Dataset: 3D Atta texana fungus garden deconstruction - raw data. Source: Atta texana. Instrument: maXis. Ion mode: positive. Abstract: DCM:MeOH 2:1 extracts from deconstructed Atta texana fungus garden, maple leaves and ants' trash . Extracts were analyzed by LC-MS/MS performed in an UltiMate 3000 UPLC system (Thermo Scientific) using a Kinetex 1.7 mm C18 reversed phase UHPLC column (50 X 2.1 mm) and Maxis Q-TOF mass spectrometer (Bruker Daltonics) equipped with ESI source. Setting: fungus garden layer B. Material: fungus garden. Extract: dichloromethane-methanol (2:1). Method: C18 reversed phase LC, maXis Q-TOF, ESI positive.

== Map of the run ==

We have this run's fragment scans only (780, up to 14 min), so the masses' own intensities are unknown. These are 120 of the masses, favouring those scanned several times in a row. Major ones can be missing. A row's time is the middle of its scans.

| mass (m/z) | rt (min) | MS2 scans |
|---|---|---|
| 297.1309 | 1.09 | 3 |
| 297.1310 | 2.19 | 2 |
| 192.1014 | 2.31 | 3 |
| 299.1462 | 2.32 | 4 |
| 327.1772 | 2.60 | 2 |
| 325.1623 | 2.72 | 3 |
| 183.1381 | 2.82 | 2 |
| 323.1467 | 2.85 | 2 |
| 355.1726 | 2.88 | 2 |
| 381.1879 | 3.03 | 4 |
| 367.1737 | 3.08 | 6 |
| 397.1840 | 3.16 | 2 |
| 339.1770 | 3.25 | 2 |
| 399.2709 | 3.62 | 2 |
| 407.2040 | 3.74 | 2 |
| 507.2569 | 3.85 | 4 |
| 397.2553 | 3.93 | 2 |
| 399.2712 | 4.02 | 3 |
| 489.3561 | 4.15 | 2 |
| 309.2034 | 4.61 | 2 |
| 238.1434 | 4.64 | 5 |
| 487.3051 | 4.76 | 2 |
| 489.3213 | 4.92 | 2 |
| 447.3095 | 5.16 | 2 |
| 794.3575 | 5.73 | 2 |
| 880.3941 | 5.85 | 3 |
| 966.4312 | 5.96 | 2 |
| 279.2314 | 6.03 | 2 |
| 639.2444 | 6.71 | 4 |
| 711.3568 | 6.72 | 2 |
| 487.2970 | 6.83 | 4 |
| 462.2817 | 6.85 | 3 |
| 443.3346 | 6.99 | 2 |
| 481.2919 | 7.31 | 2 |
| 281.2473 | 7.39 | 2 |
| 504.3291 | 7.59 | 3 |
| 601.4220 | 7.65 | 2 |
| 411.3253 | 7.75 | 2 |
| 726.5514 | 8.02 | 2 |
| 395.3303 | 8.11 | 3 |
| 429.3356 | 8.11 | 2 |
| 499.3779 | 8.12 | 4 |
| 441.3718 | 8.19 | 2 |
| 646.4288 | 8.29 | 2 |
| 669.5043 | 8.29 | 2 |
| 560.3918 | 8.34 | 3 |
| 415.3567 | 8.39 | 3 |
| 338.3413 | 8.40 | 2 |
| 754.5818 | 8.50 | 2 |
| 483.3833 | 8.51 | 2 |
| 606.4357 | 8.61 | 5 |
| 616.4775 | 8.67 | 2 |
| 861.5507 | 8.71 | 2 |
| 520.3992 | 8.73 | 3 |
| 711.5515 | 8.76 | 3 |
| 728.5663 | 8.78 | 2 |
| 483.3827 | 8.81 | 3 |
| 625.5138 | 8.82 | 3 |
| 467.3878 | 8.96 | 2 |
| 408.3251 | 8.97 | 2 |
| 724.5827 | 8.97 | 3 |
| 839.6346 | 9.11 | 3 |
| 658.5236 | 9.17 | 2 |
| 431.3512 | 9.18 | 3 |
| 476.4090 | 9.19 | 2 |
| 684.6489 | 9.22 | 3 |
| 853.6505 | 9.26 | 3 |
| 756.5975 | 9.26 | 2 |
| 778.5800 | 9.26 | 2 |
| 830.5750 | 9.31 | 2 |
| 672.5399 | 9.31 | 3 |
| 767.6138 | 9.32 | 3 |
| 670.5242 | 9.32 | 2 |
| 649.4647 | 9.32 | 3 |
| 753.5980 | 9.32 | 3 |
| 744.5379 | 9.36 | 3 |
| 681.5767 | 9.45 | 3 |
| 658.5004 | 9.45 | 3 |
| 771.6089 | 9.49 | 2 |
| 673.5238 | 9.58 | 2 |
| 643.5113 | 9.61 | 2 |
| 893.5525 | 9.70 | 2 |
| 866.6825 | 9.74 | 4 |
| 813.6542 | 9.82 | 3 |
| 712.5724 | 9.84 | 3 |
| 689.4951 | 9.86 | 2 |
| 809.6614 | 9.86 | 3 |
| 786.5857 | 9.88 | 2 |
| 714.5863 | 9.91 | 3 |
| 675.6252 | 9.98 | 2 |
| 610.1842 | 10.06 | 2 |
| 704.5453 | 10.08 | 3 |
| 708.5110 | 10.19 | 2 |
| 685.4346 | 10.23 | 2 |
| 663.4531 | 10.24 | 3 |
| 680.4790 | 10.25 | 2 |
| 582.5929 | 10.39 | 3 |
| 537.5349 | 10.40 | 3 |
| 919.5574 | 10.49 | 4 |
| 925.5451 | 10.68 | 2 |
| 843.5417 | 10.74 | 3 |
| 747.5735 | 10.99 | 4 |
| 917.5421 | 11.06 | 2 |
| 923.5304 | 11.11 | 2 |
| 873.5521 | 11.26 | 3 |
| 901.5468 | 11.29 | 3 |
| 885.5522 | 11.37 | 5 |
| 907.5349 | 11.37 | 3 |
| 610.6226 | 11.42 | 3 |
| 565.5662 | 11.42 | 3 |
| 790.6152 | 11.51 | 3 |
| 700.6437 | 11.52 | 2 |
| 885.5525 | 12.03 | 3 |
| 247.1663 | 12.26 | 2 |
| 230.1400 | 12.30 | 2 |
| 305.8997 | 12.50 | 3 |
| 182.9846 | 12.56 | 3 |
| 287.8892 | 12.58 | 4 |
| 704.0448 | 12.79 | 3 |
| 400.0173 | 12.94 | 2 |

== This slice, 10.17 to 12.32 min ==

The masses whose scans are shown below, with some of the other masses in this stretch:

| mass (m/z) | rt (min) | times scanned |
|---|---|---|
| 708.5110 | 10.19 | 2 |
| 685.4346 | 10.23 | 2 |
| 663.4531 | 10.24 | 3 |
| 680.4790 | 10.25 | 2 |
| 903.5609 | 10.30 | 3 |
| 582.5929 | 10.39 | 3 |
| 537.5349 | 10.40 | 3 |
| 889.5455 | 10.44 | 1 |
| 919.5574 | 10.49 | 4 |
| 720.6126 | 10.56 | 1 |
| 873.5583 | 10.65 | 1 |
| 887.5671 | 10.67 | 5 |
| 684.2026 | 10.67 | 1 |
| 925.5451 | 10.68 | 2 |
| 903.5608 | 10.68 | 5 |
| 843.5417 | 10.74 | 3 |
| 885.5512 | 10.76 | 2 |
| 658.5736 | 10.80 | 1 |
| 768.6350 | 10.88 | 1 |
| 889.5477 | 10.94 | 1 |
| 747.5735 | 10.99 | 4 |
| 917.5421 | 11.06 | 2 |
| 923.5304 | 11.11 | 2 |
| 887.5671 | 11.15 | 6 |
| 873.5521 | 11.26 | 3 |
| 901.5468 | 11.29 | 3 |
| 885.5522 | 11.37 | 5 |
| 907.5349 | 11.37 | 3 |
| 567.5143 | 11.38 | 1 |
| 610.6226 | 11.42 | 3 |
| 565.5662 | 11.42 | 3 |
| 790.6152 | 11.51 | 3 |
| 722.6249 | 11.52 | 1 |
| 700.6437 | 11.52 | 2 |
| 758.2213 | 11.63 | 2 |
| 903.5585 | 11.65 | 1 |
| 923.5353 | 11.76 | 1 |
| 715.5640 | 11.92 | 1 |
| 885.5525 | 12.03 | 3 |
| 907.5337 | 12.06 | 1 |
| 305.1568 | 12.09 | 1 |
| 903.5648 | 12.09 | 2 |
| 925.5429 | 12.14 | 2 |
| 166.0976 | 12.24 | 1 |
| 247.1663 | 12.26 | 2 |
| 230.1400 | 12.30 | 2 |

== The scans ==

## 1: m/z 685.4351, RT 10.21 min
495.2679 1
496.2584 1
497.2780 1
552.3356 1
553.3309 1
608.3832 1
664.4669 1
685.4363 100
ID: Tentative composition C42H63NaO4P+. Another ion of the same compound would help confirm this.

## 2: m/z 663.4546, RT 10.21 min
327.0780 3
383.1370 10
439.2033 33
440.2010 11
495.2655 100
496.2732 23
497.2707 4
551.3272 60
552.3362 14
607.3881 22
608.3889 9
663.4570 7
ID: Tris(2,4-di-tert-butylphenyl)phosphate, C42H63O4P, [M+H]+, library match (level 2). SMILES CC(C)(C)c1ccc(OP(=O)(Oc2ccc(C(C)(C)C)cc2C(C)(C)C)Oc2ccc(C(C)(C)C)cc2C(C)(C)C)c(C(C)(C)C)c1. Class: Organic acids and derivatives / Organic phosphoric acids and derivatives.
Annotated peaks:
m/z 327.0780 C18H16O4P+
m/z 439.2033 C26H32O4P+
m/z 495.2655 C30H40O4P+
m/z 496.2732 C30H41O4P+•
m/z 551.3272 C34H48O4P+
m/z 552.3362 C34H49O4P+•
m/z 607.3881 C38H56O4P+
m/z 663.4570 C42H64O4P+ precursor

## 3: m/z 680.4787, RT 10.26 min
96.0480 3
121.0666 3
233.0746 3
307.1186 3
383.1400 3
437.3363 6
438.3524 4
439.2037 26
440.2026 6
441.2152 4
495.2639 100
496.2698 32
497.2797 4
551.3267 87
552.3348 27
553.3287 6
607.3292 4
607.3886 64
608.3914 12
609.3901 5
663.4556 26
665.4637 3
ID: Appears at about the same time as scan 2, and together they fit one molecule, C42H63O4P, as [M+H]+ there and [M+NH4]+ here. [M+NH4]+ of C42H63O4P, probably Tris(2,4-di-tert-butylphenyl)phosphate, CC(C)(C)c1ccc(OP(=O)(Oc2ccc(C(C)(C)C)cc2C(C)(C)C)Oc2ccc(C(C)(C)C)cc2C(C)(C)C)c(C(C)(C)C)c1. Confidence 0.79.
Structure candidates for C42H63O4P [M+NH4]+, most likely first:
Tris(2,4-di-tert-butylphenyl)phosphate, CC(C)(C)c1ccc(OP(=O)(Oc2ccc(C(C)(C)C)cc2C(C)(C)C)Oc2ccc(C(C)(C)C)cc2C(C)(C)C)c(C(C)(C)C)c1 (0.79)
not listed (0.21)
Annotated peaks:
m/z 439.2037 C26H32O4P+
m/z 495.2639 C30H40O4P+
m/z 497.2797 C30H42O4P+
m/z 551.3267 C34H48O4P+
m/z 552.3348 C34H49O4P+•
m/z 607.3886 C38H56O4P+
m/z 663.4556 C42H64O4P+

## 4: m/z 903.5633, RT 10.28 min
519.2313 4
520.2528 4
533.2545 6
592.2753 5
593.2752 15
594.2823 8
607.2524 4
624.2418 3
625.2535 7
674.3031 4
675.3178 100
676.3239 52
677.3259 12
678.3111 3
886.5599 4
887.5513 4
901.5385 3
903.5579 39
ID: Tentative composition C55H75N4O7+. A better scan would help confirm this. Confidence 0.80.
Annotated peaks:
m/z 593.2752 C35H37N4O5+
m/z 594.2823 C37H40NO6+
m/z 607.2524 C35H35N4O6+
m/z 675.3178 C40H43N4O6+
m/z 676.3239 C42H46NO7+
m/z 903.5579 C55H75N4O7+ precursor

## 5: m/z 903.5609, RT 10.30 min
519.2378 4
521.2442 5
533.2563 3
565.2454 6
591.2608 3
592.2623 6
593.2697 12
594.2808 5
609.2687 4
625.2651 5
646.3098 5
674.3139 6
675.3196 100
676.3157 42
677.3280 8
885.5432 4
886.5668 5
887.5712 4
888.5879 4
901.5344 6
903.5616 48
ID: Tentative composition C55H75N4O7+. A better scan would help confirm this. Confidence 0.80.
Annotated peaks:
m/z 521.2442 C33H33N2O4+
m/z 565.2454 C33H33N4O5+
m/z 609.2687 C35H37N4O6+
m/z 625.2651 C35H37N4O7+
m/z 674.3139 C42H44NO7+
m/z 675.3196 C40H43N4O6+
m/z 676.3157 C41H44N2O7+•
m/z 903.5616 C55H75N4O7+ precursor

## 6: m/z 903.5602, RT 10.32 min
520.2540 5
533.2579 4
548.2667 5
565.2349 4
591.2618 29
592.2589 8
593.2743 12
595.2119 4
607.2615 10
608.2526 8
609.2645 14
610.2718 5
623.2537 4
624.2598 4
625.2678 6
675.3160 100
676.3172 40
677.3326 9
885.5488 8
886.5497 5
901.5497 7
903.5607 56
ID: Tentative composition C55H75N4O7+. A better scan would help confirm this. Confidence 0.79.
Annotated peaks:
m/z 565.2349 C34H33N2O6+
m/z 591.2618 C35H35N4O5+
m/z 593.2743 C35H37N4O5+
m/z 625.2678 C35H37N4O7+
m/z 675.3160 C40H43N4O6+
m/z 677.3326 C40H45N4O6+
m/z 885.5488 C55H73N4O6+
m/z 903.5607 C55H75N4O7+ precursor

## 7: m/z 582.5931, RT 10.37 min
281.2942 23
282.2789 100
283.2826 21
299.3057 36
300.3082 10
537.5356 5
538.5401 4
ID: Likely N-[2-(hexadecanoylamino)ethyl]octadecanamide, CCCCCCCCCCCCCCCCCC(=O)NCCNC(=O)CCCCCCCCCCCCCCC or a close isomer (C36H72N2O2, [M+NH4]+). Confidence 0.71.
Annotated peaks:
m/z 281.2942 C18H37N2+
m/z 282.2789 C18H36NO+
m/z 299.3057 C18H39N2O+
m/z 537.5356 C34H69N2O2+

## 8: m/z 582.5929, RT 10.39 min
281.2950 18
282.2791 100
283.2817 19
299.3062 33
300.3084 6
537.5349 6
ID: Likely N-[2-(hexadecanoylamino)ethyl]octadecanamide, CCCCCCCCCCCCCCCCCC(=O)NCCNC(=O)CCCCCCCCCCCCCCC or a close isomer (C36H72N2O2, [M+NH4]+). Confidence 0.71.
Annotated peaks:
m/z 281.2950 C18H37N2+
m/z 282.2791 C18H36NO+
m/z 299.3062 C18H39N2O+
m/z 537.5349 C34H69N2O2+

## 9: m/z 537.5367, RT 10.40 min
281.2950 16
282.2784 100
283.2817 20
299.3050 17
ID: Tentatively N-[2-(hexadecanoylamino)ethyl]hexadecanamide, CCCCCCCCCCCCCCCC(=O)NCCNC(=O)CCCCCCCCCCCCCCC or a related isomer (C34H68N2O2, [M+H]+). Confidence 0.68. Likely class: Fatty Acyls.
Annotated peaks:
m/z 281.2950 C18H37N2+
m/z 282.2784 C18H36NO+
m/z 299.3050 C18H39N2O+

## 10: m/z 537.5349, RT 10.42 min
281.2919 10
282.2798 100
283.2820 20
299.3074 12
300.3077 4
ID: Tentatively N-[2-(hexadecanoylamino)ethyl]hexadecanamide, CCCCCCCCCCCCCCCC(=O)NCCNC(=O)CCCCCCCCCCCCCCC or a related isomer (C34H68N2O2, [M+H]+). Confidence 0.68. Likely class: Fatty Acyls. A better scan would help confirm this.
Annotated peaks:
m/z 282.2798 C18H36NO+

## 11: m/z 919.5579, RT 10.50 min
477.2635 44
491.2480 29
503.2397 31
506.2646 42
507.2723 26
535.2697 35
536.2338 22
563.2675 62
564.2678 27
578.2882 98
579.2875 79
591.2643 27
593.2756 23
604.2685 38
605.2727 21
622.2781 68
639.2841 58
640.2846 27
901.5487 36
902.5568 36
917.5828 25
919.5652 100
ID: Neutral losses: H2O to 901.5487.

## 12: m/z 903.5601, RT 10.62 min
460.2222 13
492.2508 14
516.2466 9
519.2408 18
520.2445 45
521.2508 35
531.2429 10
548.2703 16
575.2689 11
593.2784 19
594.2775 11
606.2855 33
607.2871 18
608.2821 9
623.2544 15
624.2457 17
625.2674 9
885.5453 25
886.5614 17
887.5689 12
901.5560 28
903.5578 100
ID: Ion C55H75N4O7+, likely [M+H]+ of C55H74N4O7; structure open. A better scan would help confirm this. Confidence 0.77.
Annotated peaks:
m/z 460.2222 C27H30N3O4+
m/z 516.2466 C30H34N3O5+
m/z 519.2408 C32H31N4O3+
m/z 520.2445 C29H34N3O6+
m/z 521.2508 C31H37O7+
m/z 575.2689 C37H37NO5+•
m/z 593.2784 C35H37N4O5+
m/z 606.2855 C38H40NO6+
m/z 625.2674 C35H37N4O7+
m/z 886.5614 C55H74N4O6+•

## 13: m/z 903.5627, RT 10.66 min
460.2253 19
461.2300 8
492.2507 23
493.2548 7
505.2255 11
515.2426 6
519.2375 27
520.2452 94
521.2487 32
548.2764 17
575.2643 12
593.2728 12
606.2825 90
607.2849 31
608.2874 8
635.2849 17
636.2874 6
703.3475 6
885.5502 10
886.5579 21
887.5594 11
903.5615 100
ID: Ion C55H75N4O7+, likely [M+H]+ of C55H74N4O7; structure open. A better scan would help confirm this. Confidence 0.74.
Annotated peaks:
m/z 505.2255 C31H29N4O3+
m/z 575.2643 C35H35N4O4+
m/z 593.2728 C35H37N4O5+
m/z 606.2825 C38H40NO6+
m/z 635.2849 C37H39N4O6+
m/z 703.3475 C42H47N4O6+
m/z 885.5502 C55H73N4O6+
m/z 886.5579 C55H74N4O6+•
m/z 903.5615 C55H75N4O7+ precursor

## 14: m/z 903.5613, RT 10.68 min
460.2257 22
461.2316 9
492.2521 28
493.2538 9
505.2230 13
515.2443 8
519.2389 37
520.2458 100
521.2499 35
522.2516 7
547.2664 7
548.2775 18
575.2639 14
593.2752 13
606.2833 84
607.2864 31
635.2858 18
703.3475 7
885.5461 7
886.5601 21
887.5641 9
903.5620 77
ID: Ion C55H75N4O7+, likely [M+H]+ of C55H74N4O7; structure open. A better scan would help confirm this. Confidence 0.76.
Annotated peaks:
m/z 460.2257 C32H30NO2+
m/z 492.2521 C33H34NO3+
m/z 547.2664 C33H39O7+
m/z 575.2639 C35H35N4O4+
m/z 593.2752 C35H37N4O5+
m/z 606.2833 C38H40NO6+
m/z 635.2858 C37H39N4O6+
m/z 703.3475 C42H47N4O6+
m/z 886.5601 C55H74N4O6+•
m/z 903.5620 C55H75N4O7+ precursor

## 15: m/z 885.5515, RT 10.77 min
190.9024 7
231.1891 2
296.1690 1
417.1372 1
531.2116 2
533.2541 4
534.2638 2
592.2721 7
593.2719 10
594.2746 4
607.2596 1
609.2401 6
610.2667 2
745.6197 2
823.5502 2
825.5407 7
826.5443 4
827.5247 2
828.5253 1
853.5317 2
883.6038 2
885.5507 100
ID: Ion C55H73N4O6+, likely [M+H]+ of C55H72N4O6; structure open.

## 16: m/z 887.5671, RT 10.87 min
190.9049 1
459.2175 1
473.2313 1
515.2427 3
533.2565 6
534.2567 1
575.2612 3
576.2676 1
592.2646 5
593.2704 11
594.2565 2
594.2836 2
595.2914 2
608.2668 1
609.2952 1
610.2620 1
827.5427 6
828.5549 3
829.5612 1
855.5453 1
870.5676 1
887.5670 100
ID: Tentative composition C55H75N4O6+. Confidence 0.83. Likely class: Tetrapyrroles and derivatives.
Structure candidates for C55H74N4O6 [M+H]+, most likely first:
CCC1c2cc3[nH]c4c(c5nc(cc6[nH]c(cc(n2)C1C)c(C(C)=O)c6C)C(C)C5CCC(=O)OCC=C(C)CCCC(C)CCCC(C)CCC=C(C)C)C(C(=O)OC)=C(O)c4c3C (0.06)
CCC1c2cc3[nH]c4c(c3C)C(=O)C(C(=O)OC)=c4c3nc(cc4[nH]c(cc(n2)C1C)c(=C(C)O)c4C)C(C)C3CCC(=O)OCC=C(C)CCCC(C)CCCC(C)CCC=C(C)C (0.05)
CCC1c2cc3[nH]c4c(c5nc(cc6[nH]c(cc(n2)C1C)c(C(C)=O)c6C)C(C)C5CCC(=O)OCC=C(C)CCC=C(C)CCCC(C)CCCC(C)C)C(C(=O)OC)=C(O)c4c3C (0.04)
not listed (0.85)
Annotated peaks:
m/z 533.2565 C33H33N4O3+
m/z 534.2567 C30H36N3O6+
m/z 592.2646 C35H36N4O5+•
m/z 594.2565 C35H36N3O6+
m/z 594.2836 C37H40NO6+
m/z 595.2914 C35H39N4O5+
m/z 609.2952 C37H41N2O6+
m/z 827.5427 C53H71N4O4+
m/z 855.5453 C54H71N4O5+
m/z 870.5676 C55H74N4O5+•

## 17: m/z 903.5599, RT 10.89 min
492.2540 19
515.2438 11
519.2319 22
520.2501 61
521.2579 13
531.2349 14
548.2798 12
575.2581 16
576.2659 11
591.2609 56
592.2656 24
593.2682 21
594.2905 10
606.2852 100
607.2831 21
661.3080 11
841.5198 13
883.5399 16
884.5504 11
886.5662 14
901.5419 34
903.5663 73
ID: Ion C55H75N4O7+, likely [M+H]+ of C55H74N4O7; structure open. Confidence 0.82.
Annotated peaks:
m/z 492.2540 C33H34NO3+
m/z 520.2501 C34H34NO4+
m/z 521.2579 C34H35NO4+•
m/z 531.2349 C32H35O7+
m/z 548.2798 C36H38NO4+
m/z 591.2609 C35H35N4O5+
m/z 606.2852 C38H40NO6+
m/z 903.5663 C55H75N4O7+ precursor

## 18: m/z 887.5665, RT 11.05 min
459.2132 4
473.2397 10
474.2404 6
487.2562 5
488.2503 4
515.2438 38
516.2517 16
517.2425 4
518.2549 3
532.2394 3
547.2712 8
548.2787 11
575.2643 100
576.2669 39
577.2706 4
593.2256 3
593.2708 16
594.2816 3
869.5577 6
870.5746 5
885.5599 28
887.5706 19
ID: Tentative composition C55H75N4O6+. Confidence 0.80. Likely class: Tetrapyrroles and derivatives. A better scan would help confirm this.
Annotated peaks:
m/z 473.2397 C24H33N4O6+
m/z 516.2517 C35H34NO3+
m/z 517.2425 C29H33N4O5+
m/z 547.2712 C34H35N4O3+
m/z 548.2787 C36H38NO4+
m/z 575.2643 C35H35N4O4+
m/z 869.5577 C55H73N4O5+
m/z 887.5706 C55H75N4O6+ precursor

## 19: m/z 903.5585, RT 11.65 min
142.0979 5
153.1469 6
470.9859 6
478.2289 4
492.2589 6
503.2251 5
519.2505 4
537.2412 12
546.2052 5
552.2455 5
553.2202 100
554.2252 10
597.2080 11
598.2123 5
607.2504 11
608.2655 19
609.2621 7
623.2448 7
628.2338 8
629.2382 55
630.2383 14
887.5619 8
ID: Tentative composition C55H75N4O7+. Confidence 0.71. Likely class: Tetrapyrroles and derivatives. A better scan would help confirm this.
Annotated peaks:
m/z 142.0979 C6H12N3O+
m/z 553.2202 C34H33O7+
m/z 608.2655 C37H38NO7+
m/z 609.2621 C36H37N2O7+

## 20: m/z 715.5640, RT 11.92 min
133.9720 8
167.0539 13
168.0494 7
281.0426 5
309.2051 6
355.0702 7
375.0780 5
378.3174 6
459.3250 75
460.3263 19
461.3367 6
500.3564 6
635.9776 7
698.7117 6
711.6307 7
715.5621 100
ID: Tentative composition C46H76NaO4+. Confidence 0.58.
Annotated peaks:
m/z 309.2051 C18H29O4+
m/z 459.3250 C30H44NaO2+
m/z 461.3367 C30H46NaO2+
m/z 715.5621 C46H76NaO4+ precursor

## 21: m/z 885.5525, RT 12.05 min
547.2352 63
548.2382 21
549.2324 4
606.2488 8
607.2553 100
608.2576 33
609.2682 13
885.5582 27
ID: Ion C55H73N4O6+, likely [M+H]+ of C55H72N4O6; structure open. Confidence 0.90.
Annotated peaks:
m/z 547.2352 C33H31N4O4+
m/z 607.2553 C35H35N4O6+
m/z 609.2682 C35H37N4O6+
m/z 885.5582 C55H73N4O6+ precursor

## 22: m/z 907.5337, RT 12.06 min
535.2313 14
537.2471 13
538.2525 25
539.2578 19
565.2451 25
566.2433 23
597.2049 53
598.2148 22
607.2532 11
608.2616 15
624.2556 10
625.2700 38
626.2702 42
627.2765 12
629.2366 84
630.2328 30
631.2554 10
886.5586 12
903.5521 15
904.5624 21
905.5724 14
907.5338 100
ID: Comes out with scan 21, and the two masses fit one molecule, C55H72N4O6, as [M+H]+ there and [M+Na]+ here. So this ion is probably C55H72N4NaO6+.
Structure candidates for C55H72N4O6 [M+Na]+, most likely first:
C=CC1=C(C)C2=NC1=CC1=NC(=C(CC)C1=CO)C=c1[nH]c3c(c1C)C(=O)C(C(=O)OC)C=3C1=NC(=C2)C(C)C1CCC(=O)OCC=C(C)CCCC(C)CCCC(C)CCCC(C)C (0.12)
CCC1=C(C)C2=NC1=CC1=NC3=C(C4=NC(=CC5=NC(=C2)C(C(C)=O)=C5C)C(C)C4CCC(=O)OCC=C(C)CCCC(C)CCCC(C)CCCC(C)C)C(C(=O)OC)C(=O)C3=C1C (in silico) (0.05)
C=CC1=C2C=C3N=C(C=c4[nH]c5c(c4C)C(=O)C(C(=O)OC)C=5C4=NC(=CC(=N2)C1=CO)C(C)C4CCC(=O)OCC=C(C)CCCC(C)CCCC(C)CCCC(C)C)C(CC)=C3C (0.05)
not listed (0.78)

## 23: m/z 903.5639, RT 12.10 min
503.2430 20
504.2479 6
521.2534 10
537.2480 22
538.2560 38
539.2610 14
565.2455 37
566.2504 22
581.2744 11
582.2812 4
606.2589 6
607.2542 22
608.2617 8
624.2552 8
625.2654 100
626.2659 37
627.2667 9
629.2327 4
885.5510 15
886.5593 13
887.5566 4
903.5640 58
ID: Ion C55H75N4O7+, likely [M+H]+ of C55H74N4O7; structure open. A better scan would help confirm this. Confidence 0.72.
Structure candidates for C55H74N4O7 [M+H]+, most likely first:
C=Cc1c(C)c2cc3nc(c4c5nc(cc6[nH]c(cc1[nH]2)c(C)c6CC)C(C)=C5C(=O)OC4(O)C(=O)OC)C(CCC(=O)OCC=C(C)CCCC(C)CCCC(C)CCCC(C)C)C3C (0.38)
not listed (0.62)
Annotated peaks:
m/z 537.2480 C32H33N4O4+
m/z 565.2455 C33H33N4O5+
m/z 566.2504 C35H36NO6+
m/z 581.2744 C34H37N4O5+
m/z 606.2589 C36H36N3O6+
m/z 607.2542 C35H35N4O6+
m/z 608.2617 C37H38NO7+
m/z 625.2654 C35H37N4O7+
m/z 885.5510 C55H73N4O6+
m/z 886.5593 C55H74N4O6+•
m/z 903.5640 C55H75N4O7+ precursor

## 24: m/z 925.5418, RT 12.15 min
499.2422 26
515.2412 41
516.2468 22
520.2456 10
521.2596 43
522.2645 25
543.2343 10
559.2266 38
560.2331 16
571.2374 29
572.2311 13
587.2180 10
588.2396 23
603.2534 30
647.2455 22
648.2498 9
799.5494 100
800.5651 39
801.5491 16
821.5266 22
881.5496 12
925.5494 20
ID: Tentative composition C55H74N4NaO7+. A better scan would help confirm this. Confidence 0.77.
Annotated peaks:
m/z 522.2645 C34H36NO4+
m/z 559.2266 C29H34N3NaO7+•
m/z 571.2374 C37H33NO5+•
m/z 572.2311 C36H32N2O5+•
m/z 587.2180 C36H31N2O6+
m/z 588.2396 C37H34NO6+
m/z 647.2455 C35H36N4NaO7+
m/z 925.5494 C55H74N4NaO7+ precursor

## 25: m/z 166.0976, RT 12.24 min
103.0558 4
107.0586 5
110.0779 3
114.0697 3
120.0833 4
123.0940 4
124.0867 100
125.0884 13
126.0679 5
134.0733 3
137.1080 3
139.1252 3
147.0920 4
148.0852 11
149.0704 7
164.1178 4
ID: Ion C8H12N3O+, likely [M+H]+ of C8H11N3O; structure open. A better scan would help confirm this. Confidence 0.83.
Structure candidates for C8H11N3O [M+H]+, most likely first:
N-(2,5-dimethylpyrimidin-4-yl)acetamide, CC(=O)Nc1nc(C)ncc1C (in silico) (0.08)
CC(=O)Nc1cnc(C)nc1C (in silico) (0.04)
CC(=O)Nc1nc(C)cnc1C (in silico) (0.03)
not listed (0.85)
Annotated peaks:
m/z 124.0867 C6H10N3+
m/z 149.0704 C8H9N2O+

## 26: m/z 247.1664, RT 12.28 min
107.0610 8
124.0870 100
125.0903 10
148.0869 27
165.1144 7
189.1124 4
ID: Tentative composition C12H19N6+. Confidence 0.74.
Annotated peaks:
m/z 107.0610 C6H7N2+
m/z 124.0870 C6H10N3+
m/z 148.0869 C8H10N3+

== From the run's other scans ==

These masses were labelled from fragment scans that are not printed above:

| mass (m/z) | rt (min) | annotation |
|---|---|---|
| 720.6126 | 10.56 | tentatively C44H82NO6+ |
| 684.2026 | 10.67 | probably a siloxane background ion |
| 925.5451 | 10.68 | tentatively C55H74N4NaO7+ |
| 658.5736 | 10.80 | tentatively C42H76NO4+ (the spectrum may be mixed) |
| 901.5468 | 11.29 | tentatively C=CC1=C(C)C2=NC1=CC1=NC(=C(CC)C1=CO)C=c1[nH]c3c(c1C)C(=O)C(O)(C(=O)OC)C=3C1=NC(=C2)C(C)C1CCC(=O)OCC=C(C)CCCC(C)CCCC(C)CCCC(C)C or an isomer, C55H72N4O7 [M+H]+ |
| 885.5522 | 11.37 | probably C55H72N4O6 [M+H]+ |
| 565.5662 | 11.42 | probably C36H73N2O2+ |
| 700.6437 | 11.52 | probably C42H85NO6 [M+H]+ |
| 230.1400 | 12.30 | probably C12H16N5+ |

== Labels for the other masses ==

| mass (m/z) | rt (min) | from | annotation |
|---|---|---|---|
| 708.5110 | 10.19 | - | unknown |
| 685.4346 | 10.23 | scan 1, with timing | probably [M+Na]+ of the molecule that gives 663.4531 (putatively Tris(2,4-di-tert-butylphenyl)phosphate), usually a lab contaminant |
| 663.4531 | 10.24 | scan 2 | putatively Tris(2,4-di-tert-butylphenyl)phosphate, C42H63O4P [M+H]+, usually a lab contaminant |
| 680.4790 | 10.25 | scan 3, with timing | probably [M+NH4]+ of the molecule that gives 663.4531 (putatively Tris(2,4-di-tert-butylphenyl)phosphate), usually a lab contaminant |
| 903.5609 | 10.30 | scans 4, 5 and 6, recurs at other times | tentatively C55H75N4O7+ (perhaps background, or a peak's tail) |
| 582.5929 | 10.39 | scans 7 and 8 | likely N-[2-(hexadecanoylamino)ethyl]octadecanamide or an isomer, C36H72N2O2 [M+NH4]+, usually a lab contaminant |
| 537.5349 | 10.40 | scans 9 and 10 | tentatively N-[2-(hexadecanoylamino)ethyl]hexadecanamide or an isomer, C34H68N2O2 [M+H]+, usually a lab contaminant |
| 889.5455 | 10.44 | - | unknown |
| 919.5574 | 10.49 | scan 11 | unknown |
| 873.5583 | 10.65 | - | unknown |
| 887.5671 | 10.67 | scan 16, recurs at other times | tentatively C55H75N4O6+ (perhaps background, or a peak's tail) |
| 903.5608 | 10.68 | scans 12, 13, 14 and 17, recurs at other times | probably C55H74N4O7 [M+H]+ (perhaps background, or a peak's tail) |
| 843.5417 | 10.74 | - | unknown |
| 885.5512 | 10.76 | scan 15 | probably C55H72N4O6 [M+H]+ |
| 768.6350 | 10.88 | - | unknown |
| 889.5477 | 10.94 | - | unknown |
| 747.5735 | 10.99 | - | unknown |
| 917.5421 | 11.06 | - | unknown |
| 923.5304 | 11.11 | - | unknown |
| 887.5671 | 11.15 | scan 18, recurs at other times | tentatively C55H75N4O6+ (perhaps background, or a peak's tail) |
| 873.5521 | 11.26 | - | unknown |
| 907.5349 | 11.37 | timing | probably [M+Na]+ of the molecule that gives 885.5522 (C55H72N4O6) |
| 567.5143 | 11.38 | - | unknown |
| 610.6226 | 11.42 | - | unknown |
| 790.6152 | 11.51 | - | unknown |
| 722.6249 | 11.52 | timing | probably [M+Na]+ of the molecule that gives 700.6437 (C42H85NO6) |
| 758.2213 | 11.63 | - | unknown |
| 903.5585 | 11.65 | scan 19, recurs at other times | tentatively C55H75N4O7+ (perhaps background, or a peak's tail) |
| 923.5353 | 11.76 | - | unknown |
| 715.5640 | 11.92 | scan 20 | tentatively C46H76NaO4+ |
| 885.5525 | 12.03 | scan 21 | probably C55H72N4O6 [M+H]+ |
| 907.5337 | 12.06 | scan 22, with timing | probably [M+Na]+ of the molecule that gives 885.5525 (C55H72N4O6) |
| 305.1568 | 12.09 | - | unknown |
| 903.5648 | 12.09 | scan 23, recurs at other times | probably C55H74N4O7 [M+H]+ (perhaps background, or a peak's tail) |
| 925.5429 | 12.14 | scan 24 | tentatively C55H74N4NaO7+ |
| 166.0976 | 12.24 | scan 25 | probably C8H11N3O [M+H]+ |
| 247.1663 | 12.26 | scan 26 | tentatively C12H19N6+ |

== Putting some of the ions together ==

- At 10.24 min, 3 masses probably come from one molecule, putatively Tris(2,4-di-tert-butylphenyl)phosphate (C42H63O4P), usually a lab contaminant: 663.4531 [M+H]+, 685.4346 [M+Na]+ and 680.4790 [M+NH4]+.
- At 11.37 min, 2 masses probably come from one molecule, C55H72N4O6: 885.5522 [M+H]+ and 907.5349 [M+Na]+.
- At 11.52 min, 2 masses probably come from one molecule, C42H85NO6: 700.6437 [M+H]+ and 722.6249 [M+Na]+.
- At 12.03 min, 2 masses probably come from one molecule, C55H72N4O6: 885.5525 [M+H]+ and 907.5337 [M+Na]+.